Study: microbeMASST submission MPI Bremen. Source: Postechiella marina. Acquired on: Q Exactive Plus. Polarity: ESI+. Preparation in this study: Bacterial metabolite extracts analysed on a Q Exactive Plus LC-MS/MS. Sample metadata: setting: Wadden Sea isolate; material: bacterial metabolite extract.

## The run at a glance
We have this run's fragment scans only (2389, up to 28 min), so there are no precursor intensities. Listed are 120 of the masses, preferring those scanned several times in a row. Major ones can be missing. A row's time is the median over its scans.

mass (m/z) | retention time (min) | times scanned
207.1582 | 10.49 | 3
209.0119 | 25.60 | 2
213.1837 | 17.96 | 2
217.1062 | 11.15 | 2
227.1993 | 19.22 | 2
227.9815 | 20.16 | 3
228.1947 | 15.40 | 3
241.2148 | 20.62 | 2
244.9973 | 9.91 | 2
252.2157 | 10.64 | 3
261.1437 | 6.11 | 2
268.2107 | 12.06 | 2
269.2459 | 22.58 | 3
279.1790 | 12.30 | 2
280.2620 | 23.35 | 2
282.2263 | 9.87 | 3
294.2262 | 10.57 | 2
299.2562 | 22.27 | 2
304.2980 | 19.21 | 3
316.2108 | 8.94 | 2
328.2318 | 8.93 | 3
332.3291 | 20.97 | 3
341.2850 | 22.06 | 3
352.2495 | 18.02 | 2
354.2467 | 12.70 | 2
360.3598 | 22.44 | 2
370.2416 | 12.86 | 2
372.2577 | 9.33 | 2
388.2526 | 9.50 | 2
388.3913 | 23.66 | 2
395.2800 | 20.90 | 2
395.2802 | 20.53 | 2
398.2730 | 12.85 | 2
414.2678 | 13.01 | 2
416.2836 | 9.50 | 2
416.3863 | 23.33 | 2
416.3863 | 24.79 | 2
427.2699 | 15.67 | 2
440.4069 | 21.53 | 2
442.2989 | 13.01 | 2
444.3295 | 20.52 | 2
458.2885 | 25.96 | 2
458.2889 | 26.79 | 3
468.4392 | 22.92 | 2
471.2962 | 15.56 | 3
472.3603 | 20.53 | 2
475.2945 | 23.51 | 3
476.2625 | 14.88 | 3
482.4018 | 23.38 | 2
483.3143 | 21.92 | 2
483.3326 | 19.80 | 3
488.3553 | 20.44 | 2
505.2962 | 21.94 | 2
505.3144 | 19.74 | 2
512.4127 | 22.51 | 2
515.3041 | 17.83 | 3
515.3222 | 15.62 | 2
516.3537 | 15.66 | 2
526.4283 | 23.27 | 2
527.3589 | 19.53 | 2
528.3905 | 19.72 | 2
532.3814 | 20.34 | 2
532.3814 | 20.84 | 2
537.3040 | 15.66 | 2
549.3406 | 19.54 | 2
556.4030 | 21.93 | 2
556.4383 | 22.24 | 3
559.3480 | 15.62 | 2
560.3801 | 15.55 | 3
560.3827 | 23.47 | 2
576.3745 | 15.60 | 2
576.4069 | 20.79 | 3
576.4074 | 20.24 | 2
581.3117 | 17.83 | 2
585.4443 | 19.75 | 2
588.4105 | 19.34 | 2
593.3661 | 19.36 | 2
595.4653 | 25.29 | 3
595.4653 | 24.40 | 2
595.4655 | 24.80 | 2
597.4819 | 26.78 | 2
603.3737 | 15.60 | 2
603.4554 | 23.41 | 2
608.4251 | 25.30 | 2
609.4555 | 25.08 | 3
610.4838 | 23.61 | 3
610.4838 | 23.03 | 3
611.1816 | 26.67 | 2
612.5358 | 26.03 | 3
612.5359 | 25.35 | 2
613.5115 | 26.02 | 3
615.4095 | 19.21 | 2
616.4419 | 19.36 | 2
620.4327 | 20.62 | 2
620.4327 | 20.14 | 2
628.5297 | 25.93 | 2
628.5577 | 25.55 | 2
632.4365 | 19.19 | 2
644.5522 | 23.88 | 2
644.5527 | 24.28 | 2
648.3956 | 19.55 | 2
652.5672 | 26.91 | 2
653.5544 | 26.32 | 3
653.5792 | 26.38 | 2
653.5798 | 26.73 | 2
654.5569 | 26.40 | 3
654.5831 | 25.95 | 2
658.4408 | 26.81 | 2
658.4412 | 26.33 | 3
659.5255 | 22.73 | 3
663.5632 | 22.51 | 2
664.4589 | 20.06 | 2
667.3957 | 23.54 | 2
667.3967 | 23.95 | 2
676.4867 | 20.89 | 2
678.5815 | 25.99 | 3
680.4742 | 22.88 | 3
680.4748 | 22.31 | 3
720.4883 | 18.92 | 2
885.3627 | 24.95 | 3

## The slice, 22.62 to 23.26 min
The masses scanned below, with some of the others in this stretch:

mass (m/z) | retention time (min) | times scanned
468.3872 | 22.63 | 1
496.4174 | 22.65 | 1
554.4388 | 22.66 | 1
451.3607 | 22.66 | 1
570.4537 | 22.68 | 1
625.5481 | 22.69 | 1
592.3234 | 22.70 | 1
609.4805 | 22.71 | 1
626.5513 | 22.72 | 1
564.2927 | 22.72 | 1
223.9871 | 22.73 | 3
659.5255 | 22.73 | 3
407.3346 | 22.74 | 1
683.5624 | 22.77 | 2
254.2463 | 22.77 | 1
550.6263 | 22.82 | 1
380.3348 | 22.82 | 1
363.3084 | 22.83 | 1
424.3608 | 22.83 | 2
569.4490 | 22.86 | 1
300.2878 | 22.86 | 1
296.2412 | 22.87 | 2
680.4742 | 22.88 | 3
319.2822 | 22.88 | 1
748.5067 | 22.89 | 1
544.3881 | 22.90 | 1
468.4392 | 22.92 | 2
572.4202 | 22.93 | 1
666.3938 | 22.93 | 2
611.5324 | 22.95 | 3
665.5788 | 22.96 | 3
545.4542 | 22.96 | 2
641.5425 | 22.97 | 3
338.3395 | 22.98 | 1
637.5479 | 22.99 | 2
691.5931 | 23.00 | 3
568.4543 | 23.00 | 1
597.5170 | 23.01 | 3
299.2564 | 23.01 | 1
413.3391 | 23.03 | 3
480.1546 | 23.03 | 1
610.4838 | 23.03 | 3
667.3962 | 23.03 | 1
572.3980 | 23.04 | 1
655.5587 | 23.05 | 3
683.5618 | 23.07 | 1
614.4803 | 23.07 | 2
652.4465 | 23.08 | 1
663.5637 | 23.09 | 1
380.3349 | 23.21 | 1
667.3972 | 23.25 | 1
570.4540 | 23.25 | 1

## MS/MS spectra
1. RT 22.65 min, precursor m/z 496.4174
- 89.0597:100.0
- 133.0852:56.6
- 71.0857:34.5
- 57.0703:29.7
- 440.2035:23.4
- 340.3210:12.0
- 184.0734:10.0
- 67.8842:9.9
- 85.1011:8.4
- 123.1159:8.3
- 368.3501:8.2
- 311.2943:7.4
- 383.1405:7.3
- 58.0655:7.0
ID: [M+NH4]+ of C26H54O7; a weak lead is 3,6,9,12,15,18-Hexaoxadotriacontan-1-ol, CCCCCCCCCCCCCCOCCOCCOCCOCCOCCOCCO or something close to it. (p = 0.52).
Peak assignments:
- 57.0703: C4H9+
- 71.0857: C5H11+
- 85.1011: C6H13+
- 123.1159: C9H15+
- 368.3501: C23H46NO2+
Chance of each structure for C26H54O7 [M+NH4]+:
- 3,6,9,12,15,18-Hexaoxadotriacontan-1-ol, CCCCCCCCCCCCCCOCCOCCOCCOCCOCCOCCO (0.34)
- other (0.66)

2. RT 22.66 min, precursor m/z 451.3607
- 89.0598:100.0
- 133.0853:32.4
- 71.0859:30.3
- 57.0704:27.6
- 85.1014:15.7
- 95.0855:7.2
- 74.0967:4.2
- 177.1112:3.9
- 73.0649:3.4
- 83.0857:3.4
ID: [M+H]+ of C24H50O7; a weak lead is Hexaethylene glycol monododecyl ether, CCCCCCCCCCCCOCCOCCOCCOCCOCCOCCO or something close to it. (p = 0.55).
Peak assignments:
- 57.0704: C4H9+
- 71.0859: C5H11+
- 85.1014: C6H13+
- 95.0855: C7H11+

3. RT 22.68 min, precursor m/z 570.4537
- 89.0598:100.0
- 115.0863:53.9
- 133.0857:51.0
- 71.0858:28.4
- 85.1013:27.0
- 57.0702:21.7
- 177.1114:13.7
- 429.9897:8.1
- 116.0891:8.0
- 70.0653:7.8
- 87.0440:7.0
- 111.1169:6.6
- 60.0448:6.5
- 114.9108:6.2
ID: [M+NH4]+ of C29H60O9; a weak lead is CCCCCCCCCCCCCOCCOCCOCCOCCOCCOCCOCCOCCO or something close to it. (p = 0.52). Class: Organooxygen compounds.
Peak assignments:
- 57.0702: C4H9+
- 71.0858: C5H11+
- 85.1013: C6H13+
- 87.0440: C4H7O2+
- 89.0598: C4H9O2+
- 111.1169: C8H15+
- 133.0857: C6H13O3+
- 177.1114: C8H17O4+

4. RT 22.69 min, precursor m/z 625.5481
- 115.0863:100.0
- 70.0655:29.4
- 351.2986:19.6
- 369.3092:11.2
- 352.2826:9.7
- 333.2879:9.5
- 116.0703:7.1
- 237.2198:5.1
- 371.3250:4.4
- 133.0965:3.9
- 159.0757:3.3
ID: [M+H]+ of C37H72N2O5; a weak lead is CCCCCCCCCCCCCCCC(=O)OC(CCCCCCCCCCCCC)CC(=O)NC(CCCN)C(=O)O or something close to it. (p = 0.52).
Peak assignments:
- 70.0655: C4H8N+
- 115.0863: C5H11N2O+
- 116.0703: C5H10NO2+
- 237.2198: C16H29O+
- 333.2879: C21H37N2O+
- 351.2986: C21H39N2O2+
- 352.2826: C21H38NO3+
- 369.3092: C21H41N2O3+
- 371.3250: C21H43N2O3+
Chance of each structure for C37H72N2O5 [M+H]+:
- CCCCCCCCCCCCCCCC(=O)OC(CCCCCCCCCCCCC)CC(=O)NC(CCCN)C(=O)O (0.42)
- CCCCCCCCCCCCCCCC(=O)OC(CCCCCCCC)CCCCCCC(=O)NC(CCCN)C(=O)O (0.04)
- other (0.54)

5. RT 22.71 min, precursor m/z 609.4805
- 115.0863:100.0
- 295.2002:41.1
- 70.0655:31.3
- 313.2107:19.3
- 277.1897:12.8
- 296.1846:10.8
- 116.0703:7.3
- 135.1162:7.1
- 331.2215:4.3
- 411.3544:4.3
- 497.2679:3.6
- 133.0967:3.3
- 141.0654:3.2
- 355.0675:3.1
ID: Ion C35H65N2O6+, likely [M+H]+ of C35H64N2O6; structure open. (p = 0.81).
Peak assignments:
- 70.0655: C4H8N+
- 115.0863: C5H11N2O+
- 116.0703: C5H10NO2+
- 135.1162: C10H15+
- 277.1897: C16H25N2O2+
- 295.2002: C16H27N2O3+
- 296.1846: C16H26NO4+
- 313.2107: C16H29N2O4+
- 331.2215: C16H31N2O5+

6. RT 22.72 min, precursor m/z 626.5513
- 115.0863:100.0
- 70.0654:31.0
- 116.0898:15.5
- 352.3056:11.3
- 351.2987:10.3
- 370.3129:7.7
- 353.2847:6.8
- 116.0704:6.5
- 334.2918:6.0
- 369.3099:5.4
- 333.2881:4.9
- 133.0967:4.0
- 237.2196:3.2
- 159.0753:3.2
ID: [M+H]+ of C37H72N2O5; a weak lead is CCCCCCCCCCCCCCCC(=O)OC(CCCCCCCCCCCCC)CC(=O)NC(CCCN)C(=O)O or something close to it. What was isolated is the M+1 isotope of that ion. (p = 0.52)

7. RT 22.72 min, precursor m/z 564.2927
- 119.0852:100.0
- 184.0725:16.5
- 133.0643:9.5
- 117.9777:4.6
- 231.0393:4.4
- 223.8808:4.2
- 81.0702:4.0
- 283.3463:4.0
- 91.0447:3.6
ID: Best ion formula, uncertain: C33H42NO7+. (p = 0.60).
Peak assignments:
- 81.0702: C6H9+
- 119.0852: C9H11+
- 133.0643: C9H9O+

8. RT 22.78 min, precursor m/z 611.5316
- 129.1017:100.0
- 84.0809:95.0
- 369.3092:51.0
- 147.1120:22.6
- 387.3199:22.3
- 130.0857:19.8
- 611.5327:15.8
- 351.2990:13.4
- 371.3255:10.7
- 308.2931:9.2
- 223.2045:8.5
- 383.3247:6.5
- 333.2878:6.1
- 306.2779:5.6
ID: [M+H]+ of C36H70N2O5; a weak lead is 5-amino-2-(9-undecanoyloxyicosanoylamino)pentanoic acid, CCCCCCCCCCCC(CCCCCCCC(=O)NC(CCCN)C(=O)O)OC(=O)CCCCCCCCCC or something close to it. (p = 0.53). Class: Carboxylic acids and derivatives.
Peak assignments:
- 84.0809: C5H10N+
- 129.1017: C6H13N2O+
- 130.0857: C6H12NO2+
- 147.1120: C6H15N2O2+
- 223.2045: C15H27O+
- 306.2779: C20H36NO+
- 308.2931: C20H38NO+
- 333.2878: C21H37N2O+
- 351.2990: C21H39N2O2+
- 369.3092: C21H41N2O3+
- 371.3255: C21H43N2O3+
- 383.3247: C22H43N2O3+
- 387.3199: C21H43N2O4+
- 611.5327: C36H71N2O5+ (precursor)

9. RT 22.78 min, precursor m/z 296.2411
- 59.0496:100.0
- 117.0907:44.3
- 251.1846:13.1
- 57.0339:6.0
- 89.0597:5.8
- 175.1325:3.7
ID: Ion C14H34NO5+, likely [M+NH4]+ of C14H30O5; structure open. (p = 0.71).
Peak assignments:
- 57.0339: C3H5O+
- 59.0496: C3H7O+
- 89.0597: C4H9O2+
- 117.0907: C6H13O2+
- 251.1846: C12H27O5+ loss of C2H7N
Chance of each structure for C14H30O5 [M+NH4]+:
- CCOCC(C)OCC(C)OCC(C)OCC(C)O (0.27)
- 2-[2-[2-(2-ethoxypropoxy)propoxy]propoxy]propan-1-ol, CCOC(C)COC(C)COC(C)COC(C)CO (0.08)
- CCOCCCOCCCOCCCOCCCO (in silico) (0.03)
- other (0.62)

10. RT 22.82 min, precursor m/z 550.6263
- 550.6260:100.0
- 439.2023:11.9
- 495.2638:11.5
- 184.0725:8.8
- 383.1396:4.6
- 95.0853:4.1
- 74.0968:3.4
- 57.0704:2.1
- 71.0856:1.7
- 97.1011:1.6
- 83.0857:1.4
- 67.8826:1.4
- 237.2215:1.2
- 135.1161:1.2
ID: Fragments with one fitting formula: 135.1161 C10H15+, 97.1011 C7H13+, 95.0853 C7H11+, 83.0857 C6H11+, 74.0968 C4H12N+, 71.0856 C5H11+, 57.0704 C4H9+. Formula: undetermined. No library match.

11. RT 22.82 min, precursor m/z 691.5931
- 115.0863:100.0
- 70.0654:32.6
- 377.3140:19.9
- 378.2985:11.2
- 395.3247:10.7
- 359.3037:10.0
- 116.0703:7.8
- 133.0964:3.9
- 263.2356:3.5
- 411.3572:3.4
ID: [M+H]+ of C42H78N2O5; a weak lead is CCCCCC=CCC=CCCCCCCCCCC(=O)OC(CCCCCCCC)CCCCCCCC(=O)NC(CCCN)C(=O)O or something close to it. (p = 0.53).
Peak assignments:
- 70.0654: C4H8N+
- 115.0863: C5H11N2O+
- 116.0703: C5H10NO2+
- 359.3037: C23H39N2O+
- 377.3140: C23H41N2O2+
- 378.2985: C23H40NO3+
- 395.3247: C23H43N2O3+

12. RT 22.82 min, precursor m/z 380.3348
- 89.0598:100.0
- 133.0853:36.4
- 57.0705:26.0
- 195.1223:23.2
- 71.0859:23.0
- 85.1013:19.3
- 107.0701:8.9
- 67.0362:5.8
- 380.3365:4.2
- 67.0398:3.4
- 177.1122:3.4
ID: Likely 3,6,9,12-Tetraoxatetracosan-1-ol, CCCCCCCCCCCCOCCOCCOCCOCCO or a close isomer (C20H42O5, [M+NH4]+). (p = 0.81).
Peak assignments:
- 57.0705: C4H9+
- 71.0859: C5H11+
- 85.1013: C6H13+
- 107.0701: C4H11O3+
- 195.1223: C8H19O5+ loss of C12H27N
- 380.3365: C20H46NO5+ (precursor)

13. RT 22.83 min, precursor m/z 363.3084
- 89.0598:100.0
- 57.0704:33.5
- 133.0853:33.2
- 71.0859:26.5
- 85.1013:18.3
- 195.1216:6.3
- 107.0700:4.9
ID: Elutes with scan 12, and together they fit one molecule, C20H42O5, as [M+NH4]+ there and [M+H]+ here. Level 2: 3,6,9,12-Tetraoxatetracosan-1-ol | C20H42O5 | [M+H]+ | C(CCCCCC)CCCCCOCCOCCOCCOCCO The spectrum does not place double bonds or branches.
Peak assignments:
- 57.0704: C4H9+
- 71.0859: C5H11+
- 85.1013: C6H13+
- 107.0700: C4H11O3+
- 195.1216: C8H19O5+ loss of C12H24

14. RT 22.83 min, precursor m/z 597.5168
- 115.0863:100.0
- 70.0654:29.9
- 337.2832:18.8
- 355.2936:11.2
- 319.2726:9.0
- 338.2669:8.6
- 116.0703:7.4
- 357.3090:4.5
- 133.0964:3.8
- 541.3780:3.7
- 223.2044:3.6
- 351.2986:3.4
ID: Ion C35H69N2O5+, likely [M+H]+ of C35H68N2O5; structure open. (p = 1.00).
Peak assignments:
- 70.0654: C4H8N+
- 115.0863: C5H11N2O+
- 116.0703: C5H10NO2+
- 319.2726: C20H35N2O+
- 337.2832: C20H37N2O2+
- 338.2669: C20H36NO3+
- 355.2936: C20H39N2O3+
- 357.3090: C20H41N2O3+
Chance of each structure for C35H68N2O5 [M+H]+:
- CCCCCCCCCCCCC(CC(=O)NC(CCCN)C(=O)O)OC(=O)CCCCCCCCCCCC(C)C (in silico) (0.10)
- CC(C)CCCCCCCCCCCC(=O)OC(CCCCCCCCCC(C)C)CC(=O)NC(CCCN)C(=O)O (in silico) (0.05)
- CCCCCCCCCCCCCCC(=O)OC(CCCCCCC)CCCCCCC(=O)NC(CCCN)C(=O)O (0.03)
- 5-amino-2-(9-undecanoyloxynonadecanoylamino)pentanoic acid, CCCCCCCCCCC(=O)OC(CCCCCCCCCC)CCCCCCCC(=O)NC(CCCN)C(=O)O (0.03)
- other (0.79)

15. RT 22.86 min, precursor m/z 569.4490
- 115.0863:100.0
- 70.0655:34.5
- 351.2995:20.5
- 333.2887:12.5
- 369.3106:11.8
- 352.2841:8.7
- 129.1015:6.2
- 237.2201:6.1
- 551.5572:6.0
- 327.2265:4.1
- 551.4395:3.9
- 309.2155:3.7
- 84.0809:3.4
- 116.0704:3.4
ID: Ion C32H61N2O6+, likely [M+H]+ of C32H60N2O6; structure open. (p = 0.76). Class: Carboxylic acids and derivatives.
Peak assignments:
- 70.0655: C4H8N+
- 115.0863: C5H11N2O+
- 129.1015: C6H13N2O+
- 237.2201: C16H29O+
- 327.2265: C17H31N2O4+
- 333.2887: C21H37N2O+
- 351.2995: C21H39N2O2+
- 352.2841: C21H38NO3+
- 369.3106: C21H41N2O3+

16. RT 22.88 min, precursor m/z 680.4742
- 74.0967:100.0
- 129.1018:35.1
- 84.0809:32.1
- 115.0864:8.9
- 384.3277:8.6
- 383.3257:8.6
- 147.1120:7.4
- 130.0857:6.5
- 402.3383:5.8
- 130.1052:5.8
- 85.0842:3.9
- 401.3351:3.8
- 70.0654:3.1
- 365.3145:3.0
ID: Fragments with one fitting formula: 147.1120 C6H15N2O2+, 115.0864 C5H11N2O+, 84.0809 C5H10N+, 74.0967 C4H12N+. Commonly read as 84.0809 (lysine or pipecolate immonium), though other structures fit. Formula: undetermined. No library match.

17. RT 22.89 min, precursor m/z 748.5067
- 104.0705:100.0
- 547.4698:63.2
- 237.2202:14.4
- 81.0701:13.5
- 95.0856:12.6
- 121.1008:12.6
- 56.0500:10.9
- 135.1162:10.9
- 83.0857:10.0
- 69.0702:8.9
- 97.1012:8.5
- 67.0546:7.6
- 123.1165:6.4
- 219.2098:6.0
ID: Fragments with one fitting formula: 135.1162 C10H15+, 123.1165 C9H15+, 121.1008 C9H13+, 104.0705 C4H10NO2+, 97.1012 C7H13+, 95.0856 C7H11+, 83.0857 C6H11+, 81.0701 C6H9+, 69.0702 C5H9+, 67.0546 C5H7+, 56.0500 C3H6N+. Candidate ion formulas, none certain: C39H75NO10P+, score 0.29. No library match.

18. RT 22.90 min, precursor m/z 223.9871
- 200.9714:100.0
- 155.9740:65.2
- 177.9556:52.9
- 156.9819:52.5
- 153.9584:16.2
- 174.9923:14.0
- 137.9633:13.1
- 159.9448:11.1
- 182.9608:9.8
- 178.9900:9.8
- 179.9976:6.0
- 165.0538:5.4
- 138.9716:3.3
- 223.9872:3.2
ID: Likely inorganic or metal-containing ion. (p = 0.80)

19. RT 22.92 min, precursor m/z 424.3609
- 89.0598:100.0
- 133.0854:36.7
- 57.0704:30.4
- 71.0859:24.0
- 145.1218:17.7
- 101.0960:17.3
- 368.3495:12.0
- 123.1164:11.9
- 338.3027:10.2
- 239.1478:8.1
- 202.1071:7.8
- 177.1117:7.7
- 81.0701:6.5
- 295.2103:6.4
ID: Likely Laureth-5, CCCCCCCCCCCCOCCOCCOCCOCCOCCO or a close isomer (C22H46O6, [M+NH4]+). (p = 0.75).
Peak assignments:
- 57.0704: C4H9+
- 71.0859: C5H11+
- 81.0701: C6H9+
- 101.0960: C6H13O+
- 123.1164: C9H15+
- 145.1218: C8H17O2+
- 239.1478: C10H23O6+ loss of C12H27N
- 295.2103: C14H31O6+ loss of C8H19N
- 338.3027: C21H40NO2+
Chance of each structure for C22H46O6 [M+NH4]+:
- Laureth-5, CCCCCCCCCCCCOCCOCCOCCOCCOCCO (0.32)
- CCCCCC(C)CCCCCOCCOCCOCCOCCOCCO (0.07)
- CCCCCCCC(CCCC)OCCOCCOCCOCCOCCO (0.05)
- CCCCCCCCCCCCC(O)COCCOCCOCCOCCO (0.04)
- CCCCCCCCOCCOCCOCCOCCOCCOCCCC (0.03)
- other (0.49)

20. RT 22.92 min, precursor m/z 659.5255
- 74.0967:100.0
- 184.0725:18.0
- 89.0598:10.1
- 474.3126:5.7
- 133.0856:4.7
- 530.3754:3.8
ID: Best ion formula, uncertain: C38H72N2NaO5+. This ion alone may not settle the call. (p = 0.64).
Peak assignments:
- 74.0967: C4H12N+

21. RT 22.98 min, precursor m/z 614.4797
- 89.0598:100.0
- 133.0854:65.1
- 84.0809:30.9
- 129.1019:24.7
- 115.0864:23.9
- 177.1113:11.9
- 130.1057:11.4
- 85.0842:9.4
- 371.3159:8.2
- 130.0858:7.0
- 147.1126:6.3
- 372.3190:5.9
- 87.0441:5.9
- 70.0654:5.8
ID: Best ion formula, uncertain: C31H68NO10+. (p = 0.75).
Peak assignments:
- 87.0441: C4H7O2+
- 89.0598: C4H9O2+
- 133.0854: C6H13O3+
- 177.1113: C8H17O4+

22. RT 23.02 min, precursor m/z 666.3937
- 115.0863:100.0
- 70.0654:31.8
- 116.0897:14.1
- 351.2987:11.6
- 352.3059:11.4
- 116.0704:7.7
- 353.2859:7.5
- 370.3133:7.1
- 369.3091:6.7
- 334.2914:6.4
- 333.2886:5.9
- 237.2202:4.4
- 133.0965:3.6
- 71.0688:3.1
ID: Fragments with one fitting formula: 116.0704 C5H10NO2+, 115.0863 C5H11N2O+, 70.0654 C4H8N+. Commonly read as 70.0654 (proline immonium), though other structures fit. Formula: undetermined. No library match.

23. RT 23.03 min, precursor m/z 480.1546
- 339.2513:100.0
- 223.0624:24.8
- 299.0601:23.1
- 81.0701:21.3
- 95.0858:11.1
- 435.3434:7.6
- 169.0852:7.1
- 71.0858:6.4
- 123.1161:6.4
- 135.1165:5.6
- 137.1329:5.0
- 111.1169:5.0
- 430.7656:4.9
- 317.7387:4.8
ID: Fragments with one fitting formula: 137.1329 C10H17+, 135.1165 C10H15+, 123.1161 C9H15+, 95.0858 C7H11+, 81.0701 C6H9+, 71.0858 C5H11+. Formula: undetermined. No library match.

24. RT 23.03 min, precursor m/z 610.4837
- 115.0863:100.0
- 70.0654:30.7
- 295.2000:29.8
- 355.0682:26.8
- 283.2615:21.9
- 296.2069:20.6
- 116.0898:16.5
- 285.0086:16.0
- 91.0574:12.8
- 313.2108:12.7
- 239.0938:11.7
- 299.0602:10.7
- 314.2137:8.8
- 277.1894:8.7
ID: Best ion formula, uncertain: C35H65N2O6+. What was isolated is the M+1 isotope of that ion. (p = 0.62)

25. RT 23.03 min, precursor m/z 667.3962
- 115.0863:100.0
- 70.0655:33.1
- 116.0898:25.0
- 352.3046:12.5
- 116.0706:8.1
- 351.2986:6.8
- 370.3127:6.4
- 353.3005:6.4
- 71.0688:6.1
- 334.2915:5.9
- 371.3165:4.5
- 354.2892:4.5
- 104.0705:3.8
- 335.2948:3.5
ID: Fragments with one fitting formula: 116.0706 C5H10NO2+, 115.0863 C5H11N2O+, 70.0655 C4H8N+. Commonly read as 70.0655 (proline immonium), though other structures fit. Formula: undetermined. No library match.

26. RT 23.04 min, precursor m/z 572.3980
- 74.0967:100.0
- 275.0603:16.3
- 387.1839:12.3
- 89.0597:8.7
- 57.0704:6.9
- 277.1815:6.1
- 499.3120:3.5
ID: Fragments with one fitting formula: 89.0597 C4H9O2+, 74.0967 C4H12N+, 57.0704 C4H9+. Candidate ion formulas, none certain: C27H58NO11+, score 0.28. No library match.

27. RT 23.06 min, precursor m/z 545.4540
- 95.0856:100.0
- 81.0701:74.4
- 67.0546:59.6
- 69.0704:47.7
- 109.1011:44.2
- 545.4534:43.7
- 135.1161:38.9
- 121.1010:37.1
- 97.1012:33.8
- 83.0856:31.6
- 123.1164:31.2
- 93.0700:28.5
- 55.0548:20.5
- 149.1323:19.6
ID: Best ion formula, uncertain: C35H61O4+. (p = 0.70).
Peak assignments:
- 55.0548: C4H7+
- 67.0546: C5H7+
- 69.0704: C5H9+
- 81.0701: C6H9+
- 83.0856: C6H11+
- 93.0700: C7H9+
- 95.0856: C7H11+
- 97.1012: C7H13+
- 109.1011: C8H13+
- 121.1010: C9H13+
- 123.1164: C9H15+
- 135.1161: C10H15+
- 149.1323: C11H17+
- 545.4534: C35H61O4+ (precursor)

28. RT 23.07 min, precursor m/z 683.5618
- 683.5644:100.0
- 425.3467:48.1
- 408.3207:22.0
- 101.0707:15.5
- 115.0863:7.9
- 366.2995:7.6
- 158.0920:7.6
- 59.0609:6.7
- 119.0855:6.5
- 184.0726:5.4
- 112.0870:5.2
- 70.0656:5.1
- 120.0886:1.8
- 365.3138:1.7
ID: Fragments with one fitting formula: 119.0855 C9H11+, 115.0863 C5H11N2O+, 101.0707 C4H9N2O+, 70.0656 C4H8N+, 59.0609 C2H7N2+. Formula: undetermined. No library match.

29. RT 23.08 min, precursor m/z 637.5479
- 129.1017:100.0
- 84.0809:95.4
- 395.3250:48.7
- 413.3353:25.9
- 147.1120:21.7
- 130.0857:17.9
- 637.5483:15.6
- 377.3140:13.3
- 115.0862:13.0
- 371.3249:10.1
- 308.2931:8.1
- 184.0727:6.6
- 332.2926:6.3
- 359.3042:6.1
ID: [M+H]+ of C38H72N2O5; a weak lead is CCCCCCCCCC=CCCCCCCCCCC(=O)OC(CCCCC)CCCCCC(=O)NC(CCCN)C(=O)O or something close to it. (p = 0.52). Class: Carboxylic acids and derivatives.
Peak assignments:
- 84.0809: C5H10N+
- 115.0862: C5H11N2O+
- 129.1017: C6H13N2O+
- 130.0857: C6H12NO2+
- 147.1120: C6H15N2O2+
- 308.2931: C20H38NO+
- 332.2926: C22H38NO+
- 371.3249: C21H43N2O3+
- 377.3140: C23H41N2O2+
- 395.3250: C23H43N2O3+
- 413.3353: C23H45N2O4+
- 637.5483: C38H73N2O5+ (precursor)

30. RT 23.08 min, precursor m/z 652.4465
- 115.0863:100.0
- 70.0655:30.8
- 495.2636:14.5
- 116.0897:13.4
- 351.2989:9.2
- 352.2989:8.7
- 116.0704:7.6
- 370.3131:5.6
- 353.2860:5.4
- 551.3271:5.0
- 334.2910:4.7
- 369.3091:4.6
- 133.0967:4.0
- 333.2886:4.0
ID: Fragments with one fitting formula: 116.0704 C5H10NO2+, 115.0863 C5H11N2O+, 70.0655 C4H8N+. Commonly read as 70.0655 (proline immonium), though other structures fit. Formula: undetermined. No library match.

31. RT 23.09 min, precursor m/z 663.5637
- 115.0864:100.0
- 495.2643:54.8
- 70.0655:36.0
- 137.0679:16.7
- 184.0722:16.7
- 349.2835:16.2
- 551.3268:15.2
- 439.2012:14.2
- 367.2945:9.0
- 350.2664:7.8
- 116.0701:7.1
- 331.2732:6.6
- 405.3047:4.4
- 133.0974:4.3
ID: [M+H]+ of C40H74N2O5; a weak lead is CCCCCCC=CC(CCCCCCC(=O)NC(CCCN)C(=O)O)OC(=O)CCCCCCCC=CCCCCCCCCC or something close to it. (p = 0.52).
Peak assignments:
- 70.0655: C4H8N+
- 115.0864: C5H11N2O+
- 116.0701: C5H10NO2+
- 133.0974: C5H13N2O2+
- 331.2732: C21H35N2O+
- 349.2835: C21H37N2O2+
- 350.2664: C21H36NO3+
- 367.2945: C21H39N2O3+
Chance of each structure for C40H74N2O5 [M+H]+:
- CCCCCCC=CC(CCCCCCC(=O)NC(CCCN)C(=O)O)OC(=O)CCCCCCCC=CCCCCCCCCC (0.41)
- CCCC=CCC=CCCCCCCCC(=O)OC(CCCCCCCCCC)CCCCCCCC(=O)NC(CCCN)C(=O)O (0.03)
- CCCCCCC=CCC=CCCCCCCCCCC(=O)OC(CCCCCC)CCCCCCC(=O)NC(CCCN)C(=O)O (0.03)
- other (0.53)

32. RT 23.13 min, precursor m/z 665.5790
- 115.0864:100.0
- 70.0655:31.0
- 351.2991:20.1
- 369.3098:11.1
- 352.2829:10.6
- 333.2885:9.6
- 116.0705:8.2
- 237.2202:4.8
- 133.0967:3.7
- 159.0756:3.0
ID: Ion C40H77N2O5+, likely [M+H]+ of C40H76N2O5; structure open. (p = 0.97).
Peak assignments:
- 70.0655: C4H8N+
- 115.0864: C5H11N2O+
- 116.0705: C5H10NO2+
- 237.2202: C16H29O+
- 333.2885: C21H37N2O+
- 351.2991: C21H39N2O2+
- 352.2829: C21H38NO3+
- 369.3098: C21H41N2O3+
Chance of each structure for C40H76N2O5 [M+H]+:
- CCCCCCCCCCCCCC(CC(=O)NC(CCCN)C(=O)O)OC(=O)CCCCCCCCCC1CC1CCCCCC (0.47)
- CCCCCCCCCC=CCCCCCCCC(=O)OC(CCCCCCCC)CCCCCCC(=O)NC(CCCN)C(=O)O (0.12)
- CCCCCCC=CCCCCCCCC(=O)OC(CCCCCCCCCC)CCCCCCCC(=O)NC(CCCN)C(=O)O (0.03)
- other (0.38)

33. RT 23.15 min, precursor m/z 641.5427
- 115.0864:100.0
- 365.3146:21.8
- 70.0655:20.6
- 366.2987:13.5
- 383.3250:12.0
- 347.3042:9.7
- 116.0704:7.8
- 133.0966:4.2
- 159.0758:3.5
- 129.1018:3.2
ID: Ion C37H73N2O6+, likely [M+H]+ of C37H72N2O6; structure open. (p = 0.92).
Peak assignments:
- 70.0655: C4H8N+
- 115.0864: C5H11N2O+
- 116.0704: C5H10NO2+
- 133.0966: C5H13N2O2+
- 347.3042: C22H39N2O+
- 365.3146: C22H41N2O2+
- 366.2987: C22H40NO3+
- 383.3250: C22H43N2O3+
Chance of each structure for C37H72N2O6 [M+H]+:
- CC(C)CCCCCCCCCCCC(CC(=O)NC(CCCN)C(=O)O)OC(=O)CC(O)CCCCCCCCCC(C)C (in silico) (0.12)
- CC(C)CCCCCCCCCCCC(O)CC(=O)NC(CCCN)C(=O)OC(CCCCCCCCCC(C)C)CC(=O)O (in silico) (0.04)
- other (0.84)

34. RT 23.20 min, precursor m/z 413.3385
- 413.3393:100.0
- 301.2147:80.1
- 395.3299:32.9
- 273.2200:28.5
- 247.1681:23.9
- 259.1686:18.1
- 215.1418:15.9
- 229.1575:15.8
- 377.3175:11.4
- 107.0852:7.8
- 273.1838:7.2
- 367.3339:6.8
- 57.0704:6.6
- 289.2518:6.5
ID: The ion is C28H45O2+. (p = 0.99).
Peak assignments:
- 57.0704: C4H9+
- 107.0852: C8H11+
- 215.1418: C15H19O+ loss of C13H26O
- 229.1575: C16H21O+ loss of C12H24O
- 247.1681: C16H23O2+ loss of C12H22
- 259.1686: C17H23O2+ loss of C11H22
- 273.1838: C18H25O2+ loss of C10H20
- 273.2200: C19H29O+ loss of C9H16O
- 289.2518: C20H33O+ loss of C8H12O
- 301.2147: C20H29O2+ loss of C8H16
- 367.3339: C27H43+ loss of CH2O2
- 377.3175: C28H41+ loss of 2 H2O
- 395.3299: C28H43O+ loss of H2O
- 413.3393: C28H45O2+ (precursor)

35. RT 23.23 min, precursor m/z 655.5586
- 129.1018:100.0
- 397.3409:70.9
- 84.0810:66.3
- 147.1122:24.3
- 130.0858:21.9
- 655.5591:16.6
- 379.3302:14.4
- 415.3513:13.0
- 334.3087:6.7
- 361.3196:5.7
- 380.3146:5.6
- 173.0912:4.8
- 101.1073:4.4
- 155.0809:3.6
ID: Ion C38H75N2O6+, likely [M+H]+ of C38H74N2O6; structure open. (p = 0.97).
Peak assignments:
- 84.0810: C5H10N+
- 101.1073: C5H13N2+
- 129.1018: C6H13N2O+
- 130.0858: C6H12NO2+
- 147.1122: C6H15N2O2+
- 173.0912: C7H13N2O3+
- 334.3087: C22H40NO+
- 379.3302: C23H43N2O2+
- 380.3146: C23H42NO3+
- 397.3409: C23H45N2O3+
- 415.3513: C23H47N2O4+
- 655.5591: C38H75N2O6+ (precursor)
Chance of each structure for C38H74N2O6 [M+H]+:
- CC(C)CCCCCCCCCCCC(CC(=O)NC(CCCCN)C(=O)O)OC(=O)CC(O)CCCCCCCCCC(C)C (in silico) (0.12)
- CC(C)CCCCCCCCCCCC(O)CC(=O)NC(CCCCN)C(=O)OC(CCCCCCCCCC(C)C)CC(=O)O (in silico) (0.04)
- other (0.84)

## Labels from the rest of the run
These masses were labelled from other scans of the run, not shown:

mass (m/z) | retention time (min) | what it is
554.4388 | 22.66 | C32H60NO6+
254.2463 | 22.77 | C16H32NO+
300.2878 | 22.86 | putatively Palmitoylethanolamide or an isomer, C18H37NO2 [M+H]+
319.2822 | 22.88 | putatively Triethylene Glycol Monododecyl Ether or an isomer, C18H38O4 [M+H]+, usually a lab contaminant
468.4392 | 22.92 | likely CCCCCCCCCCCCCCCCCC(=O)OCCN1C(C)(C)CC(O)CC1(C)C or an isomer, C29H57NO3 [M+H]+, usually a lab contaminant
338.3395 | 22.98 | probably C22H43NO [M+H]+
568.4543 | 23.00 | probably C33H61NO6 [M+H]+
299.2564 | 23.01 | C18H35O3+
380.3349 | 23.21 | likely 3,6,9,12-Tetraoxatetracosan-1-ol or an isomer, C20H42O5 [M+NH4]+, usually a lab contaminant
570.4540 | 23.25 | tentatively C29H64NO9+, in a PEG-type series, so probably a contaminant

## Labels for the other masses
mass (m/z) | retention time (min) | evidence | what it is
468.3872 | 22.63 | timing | probably [M+NH4]+ of the molecule that gives 451.3607 (tentatively Hexaethylene glycol monododecyl ether or an isomer), usually a lab contaminant
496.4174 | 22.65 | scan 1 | tentatively 3,6,9,12,15,18-Hexaoxadotriacontan-1-ol or an isomer, C26H54O7 [M+NH4]+, usually a lab contaminant
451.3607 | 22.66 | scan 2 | tentatively Hexaethylene glycol monododecyl ether or an isomer, C24H50O7 [M+H]+, usually a lab contaminant
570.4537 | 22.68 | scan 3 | tentatively CCCCCCCCCCCCCOCCOCCOCCOCCOCCOCCOCCOCCO or an isomer, C29H60O9 [M+NH4]+, usually a lab contaminant
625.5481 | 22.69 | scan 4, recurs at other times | tentatively CCCCCCCCCCCCCCCC(=O)OC(CCCCCCCCCCCCC)CC(=O)NC(CCCN)C(=O)O or an isomer, C37H72N2O5 [M+H]+ (perhaps background, or a peak's tail)
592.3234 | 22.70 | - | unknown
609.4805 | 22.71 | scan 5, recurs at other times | probably C35H64N2O6 [M+H]+ (perhaps background, or a peak's tail)
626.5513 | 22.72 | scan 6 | perhaps an isotope peak of C37H73N2O5+
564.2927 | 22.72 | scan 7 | tentatively C33H42NO7+
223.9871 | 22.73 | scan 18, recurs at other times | probably an inorganic or metal-containing ion (perhaps background, or a peak's tail)
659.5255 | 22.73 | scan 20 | tentatively C38H72N2NaO5+
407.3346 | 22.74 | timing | probably [M+H]+ of the molecule that gives 424.3608 (likely Laureth-5 or an isomer), usually a lab contaminant
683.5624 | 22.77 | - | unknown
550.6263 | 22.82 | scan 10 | unknown
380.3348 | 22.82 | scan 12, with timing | probably [M+NH4]+ of the molecule that gives 363.3084 (putatively 3,6,9,12-Tetraoxatetracosan-1-ol or an isomer), usually a lab contaminant
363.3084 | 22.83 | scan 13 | putatively 3,6,9,12-Tetraoxatetracosan-1-ol or an isomer, C20H42O5 [M+H]+, usually a lab contaminant
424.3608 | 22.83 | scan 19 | likely Laureth-5 or an isomer, C22H46O6 [M+NH4]+, usually a lab contaminant
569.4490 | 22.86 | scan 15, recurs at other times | probably C32H60N2O6 [M+H]+ (perhaps background, or a peak's tail)
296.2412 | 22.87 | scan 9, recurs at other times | probably C14H30O5 [M+NH4]+ (perhaps background, or a peak's tail)
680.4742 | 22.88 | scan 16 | unknown
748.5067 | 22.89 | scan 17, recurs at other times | unknown (perhaps background, or a peak's tail)
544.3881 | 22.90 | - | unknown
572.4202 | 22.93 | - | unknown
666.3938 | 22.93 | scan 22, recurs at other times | unknown (perhaps background, or a peak's tail)
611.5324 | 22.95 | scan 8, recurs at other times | tentatively 5-amino-2-(9-undecanoyloxyicosanoylamino)pentanoic acid or an isomer, C36H70N2O5 [M+H]+ (perhaps background, or a peak's tail)
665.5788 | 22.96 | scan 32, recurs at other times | probably C40H76N2O5 [M+H]+ (perhaps background, or a peak's tail)
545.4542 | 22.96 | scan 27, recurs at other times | tentatively C35H61O4+ (perhaps background, or a peak's tail)
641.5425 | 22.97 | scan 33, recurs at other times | probably C37H72N2O6 [M+H]+ (perhaps background, or a peak's tail)
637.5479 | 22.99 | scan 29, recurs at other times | tentatively CCCCCCCCCC=CCCCCCCCCCC(=O)OC(CCCCC)CCCCCC(=O)NC(CCCN)C(=O)O or an isomer, C38H72N2O5 [M+H]+ (perhaps background, or a peak's tail)
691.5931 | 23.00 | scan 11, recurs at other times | tentatively CCCCCC=CCC=CCCCCCCCCCC(=O)OC(CCCCCCCC)CCCCCCCC(=O)NC(CCCN)C(=O)O or an isomer, C42H78N2O5 [M+H]+ (perhaps background, or a peak's tail)
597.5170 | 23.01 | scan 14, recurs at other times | probably C35H68N2O5 [M+H]+ (perhaps background, or a peak's tail)
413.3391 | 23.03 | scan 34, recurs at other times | C28H45O2+ (perhaps background, or a peak's tail)
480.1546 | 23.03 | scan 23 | unknown
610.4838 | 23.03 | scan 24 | perhaps an isotope peak of C35H65N2O6+
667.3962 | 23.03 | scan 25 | unknown
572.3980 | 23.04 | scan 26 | unknown
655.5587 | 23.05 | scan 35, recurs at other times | probably C38H74N2O6 [M+H]+ (perhaps background, or a peak's tail)
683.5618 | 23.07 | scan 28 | unknown
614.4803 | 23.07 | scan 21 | tentatively C31H68NO10+
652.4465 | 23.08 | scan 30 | unknown
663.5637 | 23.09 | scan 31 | tentatively CCCCCCC=CC(CCCCCCC(=O)NC(CCCN)C(=O)O)OC(=O)CCCCCCCC=CCCCCCCCCC or an isomer, C40H74N2O5 [M+H]+
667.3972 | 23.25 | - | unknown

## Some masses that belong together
- At 22.66 min, 2 masses probably come from one molecule, tentatively Hexaethylene glycol monododecyl ether or an isomer (C24H50O7), usually a lab contaminant: 451.3607 [M+H]+ and 468.3872 [M+NH4]+.
- At 22.83 min, 2 masses probably come from one molecule, putatively 3,6,9,12-Tetraoxatetracosan-1-ol or an isomer (C20H42O5), usually a lab contaminant: 363.3084 [M+H]+ and 380.3348 [M+NH4]+.
- At 22.83 min, 2 masses probably come from one molecule, likely Laureth-5 or an isomer (C22H46O6), usually a lab contaminant: 424.3608 [M+NH4]+ and 407.3346 [M+H]+.